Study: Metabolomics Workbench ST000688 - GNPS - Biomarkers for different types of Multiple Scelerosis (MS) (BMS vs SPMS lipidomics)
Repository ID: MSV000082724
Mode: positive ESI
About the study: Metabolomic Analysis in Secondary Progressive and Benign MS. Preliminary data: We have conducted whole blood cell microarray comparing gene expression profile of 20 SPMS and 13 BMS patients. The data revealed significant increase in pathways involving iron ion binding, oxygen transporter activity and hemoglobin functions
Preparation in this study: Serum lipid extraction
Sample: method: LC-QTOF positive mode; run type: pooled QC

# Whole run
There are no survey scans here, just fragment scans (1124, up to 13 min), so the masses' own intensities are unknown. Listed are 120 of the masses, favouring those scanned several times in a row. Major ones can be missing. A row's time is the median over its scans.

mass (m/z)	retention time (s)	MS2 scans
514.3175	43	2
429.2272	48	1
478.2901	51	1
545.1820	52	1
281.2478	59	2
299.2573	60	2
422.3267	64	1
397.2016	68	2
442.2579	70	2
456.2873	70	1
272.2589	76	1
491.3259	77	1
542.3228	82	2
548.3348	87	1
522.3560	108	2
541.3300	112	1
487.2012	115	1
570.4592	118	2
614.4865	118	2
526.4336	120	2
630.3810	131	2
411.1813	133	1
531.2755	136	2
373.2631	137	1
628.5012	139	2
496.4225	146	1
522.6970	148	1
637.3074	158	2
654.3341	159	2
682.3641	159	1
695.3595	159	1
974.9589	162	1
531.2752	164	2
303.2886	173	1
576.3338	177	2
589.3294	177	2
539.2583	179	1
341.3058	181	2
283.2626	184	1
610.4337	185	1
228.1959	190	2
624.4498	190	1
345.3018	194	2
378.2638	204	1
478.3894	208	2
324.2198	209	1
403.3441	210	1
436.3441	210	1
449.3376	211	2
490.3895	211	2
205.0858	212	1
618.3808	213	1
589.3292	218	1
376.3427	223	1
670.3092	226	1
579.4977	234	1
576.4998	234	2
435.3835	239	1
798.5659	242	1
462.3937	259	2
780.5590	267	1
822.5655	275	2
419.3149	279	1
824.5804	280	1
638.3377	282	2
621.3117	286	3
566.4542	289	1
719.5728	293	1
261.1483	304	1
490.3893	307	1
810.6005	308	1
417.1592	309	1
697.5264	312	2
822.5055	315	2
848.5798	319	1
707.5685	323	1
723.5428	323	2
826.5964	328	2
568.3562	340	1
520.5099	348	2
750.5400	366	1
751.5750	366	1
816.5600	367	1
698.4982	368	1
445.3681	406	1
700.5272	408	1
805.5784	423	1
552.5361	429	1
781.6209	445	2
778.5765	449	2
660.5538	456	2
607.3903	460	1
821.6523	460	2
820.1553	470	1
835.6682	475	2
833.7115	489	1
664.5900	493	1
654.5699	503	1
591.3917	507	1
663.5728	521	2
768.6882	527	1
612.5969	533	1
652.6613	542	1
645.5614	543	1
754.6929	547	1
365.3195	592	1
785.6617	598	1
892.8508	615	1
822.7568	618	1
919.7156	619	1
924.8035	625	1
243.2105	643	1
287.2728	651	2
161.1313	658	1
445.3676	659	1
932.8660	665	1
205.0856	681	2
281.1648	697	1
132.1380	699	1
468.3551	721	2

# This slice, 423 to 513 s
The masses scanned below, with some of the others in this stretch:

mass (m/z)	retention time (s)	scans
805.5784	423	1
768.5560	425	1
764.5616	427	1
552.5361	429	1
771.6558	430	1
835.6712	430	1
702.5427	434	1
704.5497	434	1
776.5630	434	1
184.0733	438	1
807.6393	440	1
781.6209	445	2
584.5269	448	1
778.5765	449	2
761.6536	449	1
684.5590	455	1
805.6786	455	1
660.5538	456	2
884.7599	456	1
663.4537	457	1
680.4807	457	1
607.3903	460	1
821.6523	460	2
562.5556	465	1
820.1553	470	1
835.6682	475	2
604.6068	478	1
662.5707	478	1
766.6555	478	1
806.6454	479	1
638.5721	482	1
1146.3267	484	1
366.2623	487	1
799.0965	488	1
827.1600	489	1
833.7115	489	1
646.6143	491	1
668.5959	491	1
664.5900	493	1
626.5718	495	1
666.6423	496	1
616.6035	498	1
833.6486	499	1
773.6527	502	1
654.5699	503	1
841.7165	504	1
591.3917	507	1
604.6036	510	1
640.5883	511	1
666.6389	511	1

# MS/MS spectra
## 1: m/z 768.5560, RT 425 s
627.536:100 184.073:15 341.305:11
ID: The ion is C43H79NO8P+.
Assigned peaks:
- 184.073: C5H15NO4P+
- 341.305: C21H41O3+
- 627.536: C41H71O4+

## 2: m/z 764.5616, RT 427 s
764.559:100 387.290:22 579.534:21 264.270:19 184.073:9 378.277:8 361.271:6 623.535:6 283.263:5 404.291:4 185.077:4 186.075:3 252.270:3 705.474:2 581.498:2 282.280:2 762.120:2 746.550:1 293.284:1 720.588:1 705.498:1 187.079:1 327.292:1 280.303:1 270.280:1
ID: The ion is C44H79NO7P+. Class: Glycerophospholipids.
Assigned peaks:
- 184.073: C5H15NO4P+
- 186.075: C8H12NO4+
- 252.270: C17H34N+
- 264.270: C18H34N+
- 282.280: C18H36NO+
- 283.263: C18H35O2+
- 293.284: C20H37O+
- 361.271: C23H37O3+
- 387.290: C25H39O3+
- 404.291: C21H43NO4P+
- 579.534: C37H71O4+
- 746.550: C44H77NO6P+ (loss of H2O)
- 764.559: precursor

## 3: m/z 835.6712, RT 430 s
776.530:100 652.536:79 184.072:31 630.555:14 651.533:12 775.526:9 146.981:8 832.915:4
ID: Best ion formula, uncertain: C49H92N2O6P+.

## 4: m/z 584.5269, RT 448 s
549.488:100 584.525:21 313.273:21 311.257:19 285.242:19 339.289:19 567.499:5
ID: Level 3: DG 32:1 | C35H66O5 | [M+NH4]+. Only the total of carbons and double bonds is known.
Assigned peaks:
- 285.242: C17H33O3+
- 311.257: C19H35O3+
- 313.273: C19H37O3+
- 339.289: C21H39O3+
- 549.488: C35H65O4+ (loss of H2O + NH3)
- 567.499: C35H67O5+ (loss of NH3)
- 584.525: precursor

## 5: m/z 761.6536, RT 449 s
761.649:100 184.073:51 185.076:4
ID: Level 3: SM 38:0;O2 | C43H89N2O6P | [M+H]+. Only the total of carbons and double bonds is known.
Assigned peaks:
- 184.073: C5H15NO4P+
- 761.649: precursor

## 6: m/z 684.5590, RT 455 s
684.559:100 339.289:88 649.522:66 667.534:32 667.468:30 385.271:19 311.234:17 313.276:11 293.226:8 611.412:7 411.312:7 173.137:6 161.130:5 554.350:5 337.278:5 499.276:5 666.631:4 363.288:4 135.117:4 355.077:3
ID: Fragments are those of a diacylglycerol. Mass fits DG 18:1_22:6, C43H70O5, as [M+NH4]+.
Assigned peaks:
- 135.117: C10H15+
- 293.226: C22H29+
- 339.289: C21H39O3+
- 363.288: C23H39O3+
- 385.271: C25H37O3+
- 411.312: C24H43O5+
- 649.522: C43H69O4+ (loss of H2O + NH3)
- 684.559: precursor

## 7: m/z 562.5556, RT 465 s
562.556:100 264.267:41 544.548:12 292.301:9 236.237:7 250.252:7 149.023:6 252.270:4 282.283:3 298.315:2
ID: The fragments point to ceramide: Cer 18:1;O2/19:0, C37H73NO3, [M+H-H2O]+. Double-bond positions are not determined.
Assigned peaks:
- 236.237: C16H30N+
- 250.252: C17H32N+
- 252.270: C17H34N+
- 264.267: C18H34N+
- 292.301: C20H38N+
- 544.548: C37H70NO+ (loss of H2O)
- 562.556: precursor

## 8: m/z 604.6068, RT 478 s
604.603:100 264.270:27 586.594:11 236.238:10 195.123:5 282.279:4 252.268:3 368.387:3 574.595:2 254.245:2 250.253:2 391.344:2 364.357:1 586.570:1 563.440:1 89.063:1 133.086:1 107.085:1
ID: Cer 40:1;O2, C40H79NO3, [M+H-H2O]+; ceramide by its class-specific fragments.
Assigned peaks:
- 236.238: C16H30N+
- 250.253: C17H32N+
- 252.268: C17H34N+
- 264.270: C18H34N+
- 282.279: C18H36NO+
- 364.357: C24H46NO+
- 368.387: C24H50NO+
- 574.595: C39H76NO+ (loss of CH2O)
- 586.594: C40H76NO+ (loss of H2O)
- 604.603: precursor

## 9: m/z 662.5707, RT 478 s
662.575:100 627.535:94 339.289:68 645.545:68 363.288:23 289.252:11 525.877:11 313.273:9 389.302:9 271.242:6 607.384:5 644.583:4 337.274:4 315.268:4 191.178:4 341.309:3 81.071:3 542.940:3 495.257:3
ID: Lipid: DG 38:4 (C41H72O5, [M+NH4]+). Only the total of carbons and double bonds is known.
Assigned peaks:
- 271.242: C20H31+
- 289.252: C20H33O+
- 313.273: C19H37O3+
- 315.268: C22H35O+
- 337.274: C21H37O3+
- 339.289: C21H39O3+
- 363.288: C23H39O3+
- 389.302: C25H41O3+
- 627.535: C41H71O4+ (loss of H2O + NH3)
- 645.545: C41H73O5+ (loss of NH3)
- 662.575: precursor

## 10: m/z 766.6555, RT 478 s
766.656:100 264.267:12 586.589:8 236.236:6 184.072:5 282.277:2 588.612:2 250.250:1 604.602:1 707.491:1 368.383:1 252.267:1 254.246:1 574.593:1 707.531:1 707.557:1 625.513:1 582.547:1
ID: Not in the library, but it fragments like HexCer 40:2;O2 offset by -15.9949 = -O. Formula C46H87NO7, [M+H]+. Likely change: one oxygen fewer (a deoxy form). The formula is firmer than the structure.
Assigned peaks:
- 236.236: C16H30N+
- 252.267: C17H34N+
- 264.267: C18H34N+
- 282.277: C18H36NO+
- 574.593: C39H76NO+
- 586.589: C40H76NO+
- 604.602: C40H78NO2+
- 766.656: precursor

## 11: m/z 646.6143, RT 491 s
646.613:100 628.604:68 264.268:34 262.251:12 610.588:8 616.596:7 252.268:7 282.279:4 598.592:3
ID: [M+H]+ of Cer 42:3;O2, C42H79NO3 (rule-based lipid annotation).
Assigned peaks:
- 252.268: C17H34N+
- 262.251: C18H32N+
- 264.268: C18H34N+
- 282.279: C18H36NO+
- 610.588: C42H76NO+ (loss of 2 H2O)
- 628.604: C42H78NO2+ (loss of H2O)
- 646.613: precursor

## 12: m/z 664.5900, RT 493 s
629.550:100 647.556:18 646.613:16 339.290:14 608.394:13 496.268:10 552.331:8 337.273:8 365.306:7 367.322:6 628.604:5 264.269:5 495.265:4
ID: Best ion formula, uncertain: C41H78NO5+.
Assigned peaks:
- 264.269: C18H34N+
- 337.273: C21H37O3+
- 339.290: C21H39O3+
- 365.306: C23H41O3+
- 367.322: C23H43O3+
- 629.550: C41H73O4+ (loss of H2O + NH3)
- 647.556: C41H75O5+ (loss of NH3)

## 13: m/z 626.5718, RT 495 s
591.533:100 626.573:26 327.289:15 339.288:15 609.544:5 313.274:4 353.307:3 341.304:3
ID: Ion C38H76NO5+, likely [M+NH4]+ of C38H72O5; structure open. Class: Glycerolipids.
Assigned peaks:
- 313.274: C19H37O3+
- 327.289: C20H39O3+
- 339.288: C21H39O3+
- 591.533: C38H71O4+ (loss of H2O + NH3)
- 609.544: C38H73O5+ (loss of NH3)
- 626.573: precursor

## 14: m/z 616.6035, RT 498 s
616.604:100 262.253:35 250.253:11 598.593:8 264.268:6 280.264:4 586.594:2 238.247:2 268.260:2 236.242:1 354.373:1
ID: The ion is C41H78NO2+. Class: Fatty Acyls.
Assigned peaks:
- 250.253: C17H32N+
- 262.253: C18H32N+
- 264.268: C18H34N+
- 280.264: C18H34NO+
- 586.594: C40H76NO+ (loss of CH2O)
- 598.593: C41H76NO+ (loss of H2O)
- 616.604: precursor

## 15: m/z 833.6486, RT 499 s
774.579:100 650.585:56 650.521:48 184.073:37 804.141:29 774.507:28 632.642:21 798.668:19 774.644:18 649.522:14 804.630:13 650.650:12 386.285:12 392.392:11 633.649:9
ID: Likely the lipid SM 42:3;O2 (C47H91N2O6P, [M+Na]+).
Assigned peaks:
- 650.521: C37H74NNaO4P+
- 774.579: C44H82NNaO6P+ (loss of C3H9N)

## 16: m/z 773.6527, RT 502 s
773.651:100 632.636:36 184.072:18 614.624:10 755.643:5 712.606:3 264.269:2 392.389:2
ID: The ion is C44H90N2O6P+. Class: Organic phosphoric acids and derivatives.
Assigned peaks:
- 184.072: C5H15NO4P+
- 264.269: C18H34N+
- 392.389: C26H50NO+
- 614.624: C42H80NO+
- 632.636: C42H82NO2+
- 755.643: C44H88N2O5P+ (loss of H2O)
- 773.651: precursor

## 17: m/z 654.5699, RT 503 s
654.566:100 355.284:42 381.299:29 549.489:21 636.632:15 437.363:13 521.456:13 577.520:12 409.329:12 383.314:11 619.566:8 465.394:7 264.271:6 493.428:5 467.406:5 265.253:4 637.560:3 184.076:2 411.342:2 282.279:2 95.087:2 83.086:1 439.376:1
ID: [M+NH4]+ of TG 36:1, C39H72O6 (rule-based lipid annotation). Only the total of carbons and double bonds is known.
Assigned peaks:
- 265.253: C18H33O+
- 282.279: C18H36NO+
- 355.284: C21H39O4+
- 381.299: C23H41O4+
- 383.314: C23H43O4+
- 409.329: C25H45O4+
- 437.363: C27H49O4+
- 465.394: C29H53O4+
- 493.428: C31H57O4+
- 521.456: C33H61O4+
- 549.489: C35H65O4+
- 577.520: C37H69O4+ (loss of C2H7NO2)
- 654.566: precursor

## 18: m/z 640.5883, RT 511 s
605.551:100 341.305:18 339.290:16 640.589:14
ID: Ion C39H78NO5+, likely [M+NH4]+ of C39H74O5; structure open. Class: Glycerolipids.
Assigned peaks:
- 339.290: C21H39O3+
- 341.305: C21H41O3+
- 605.551: C39H73O4+ (loss of H2O + NH3)
- 640.589: precursor

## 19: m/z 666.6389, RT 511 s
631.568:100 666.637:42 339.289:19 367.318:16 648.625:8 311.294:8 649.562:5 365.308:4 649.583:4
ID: The ion is C42H84NO4+.

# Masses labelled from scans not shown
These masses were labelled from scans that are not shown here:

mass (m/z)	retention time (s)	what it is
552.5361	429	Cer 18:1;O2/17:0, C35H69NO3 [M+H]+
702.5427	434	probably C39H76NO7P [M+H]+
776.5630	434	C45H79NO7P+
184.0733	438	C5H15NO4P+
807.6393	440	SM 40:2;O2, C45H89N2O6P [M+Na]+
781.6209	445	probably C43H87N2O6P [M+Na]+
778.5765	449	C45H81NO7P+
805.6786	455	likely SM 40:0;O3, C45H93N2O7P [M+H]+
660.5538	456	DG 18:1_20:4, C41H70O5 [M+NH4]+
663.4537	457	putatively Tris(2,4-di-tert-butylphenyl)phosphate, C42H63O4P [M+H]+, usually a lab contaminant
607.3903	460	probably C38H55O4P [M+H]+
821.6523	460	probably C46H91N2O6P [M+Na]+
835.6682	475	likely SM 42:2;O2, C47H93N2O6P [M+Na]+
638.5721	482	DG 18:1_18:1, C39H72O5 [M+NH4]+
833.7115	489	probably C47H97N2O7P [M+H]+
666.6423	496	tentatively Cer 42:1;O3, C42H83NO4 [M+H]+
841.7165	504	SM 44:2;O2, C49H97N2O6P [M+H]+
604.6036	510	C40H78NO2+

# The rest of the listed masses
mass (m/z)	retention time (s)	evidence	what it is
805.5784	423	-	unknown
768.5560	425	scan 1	C43H79NO8P+
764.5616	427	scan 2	C44H79NO7P+
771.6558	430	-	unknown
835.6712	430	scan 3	tentatively C49H92N2O6P+
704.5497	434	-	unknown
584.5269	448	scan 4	DG 32:1, C35H66O5 [M+NH4]+
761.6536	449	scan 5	SM 38:0;O2, C43H89N2O6P [M+H]+
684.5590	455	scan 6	DG 18:1_22:6, C43H70O5 [M+NH4]+
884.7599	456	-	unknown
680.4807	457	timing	probably [M+NH4]+ of the molecule that gives 663.4537 (putatively Tris(2,4-di-tert-butylphenyl)phosphate), usually a lab contaminant
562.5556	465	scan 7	Cer 18:1;O2/19:0, C37H73NO3 [M+H-H2O]+
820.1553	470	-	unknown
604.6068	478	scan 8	Cer 40:1;O2, C40H79NO3 [M+H-H2O]+
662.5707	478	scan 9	DG 38:4, C41H72O5 [M+NH4]+
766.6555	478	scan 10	probably C46H87NO7 [M+H]+
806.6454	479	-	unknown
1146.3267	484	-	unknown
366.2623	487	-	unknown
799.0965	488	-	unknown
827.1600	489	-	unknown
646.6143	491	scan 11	Cer 42:3;O2, C42H79NO3 [M+H]+
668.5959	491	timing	probably [M+Na]+ of the molecule that gives 646.6143 (Cer 42:3;O2)
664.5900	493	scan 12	tentatively C41H78NO5+
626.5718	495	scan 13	probably C38H72O5 [M+NH4]+
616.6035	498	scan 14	C41H78NO2+
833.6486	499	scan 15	likely SM 42:3;O2, C47H91N2O6P [M+Na]+
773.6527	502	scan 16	C44H90N2O6P+
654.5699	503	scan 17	TG 36:1, C39H72O6 [M+NH4]+
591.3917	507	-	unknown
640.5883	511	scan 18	probably C39H74O5 [M+NH4]+
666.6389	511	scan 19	probably C42H84NO4+

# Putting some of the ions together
- At 457 s, 2 masses probably come from one molecule, putatively Tris(2,4-di-tert-butylphenyl)phosphate (C42H63O4P), usually a lab contaminant: 663.4537 [M+H]+ and 680.4807 [M+NH4]+.
- At 491 s, 2 masses probably come from one molecule, Cer 42:3;O2 (C42H79NO3): 646.6143 [M+H]+ and 668.5959 [M+Na]+.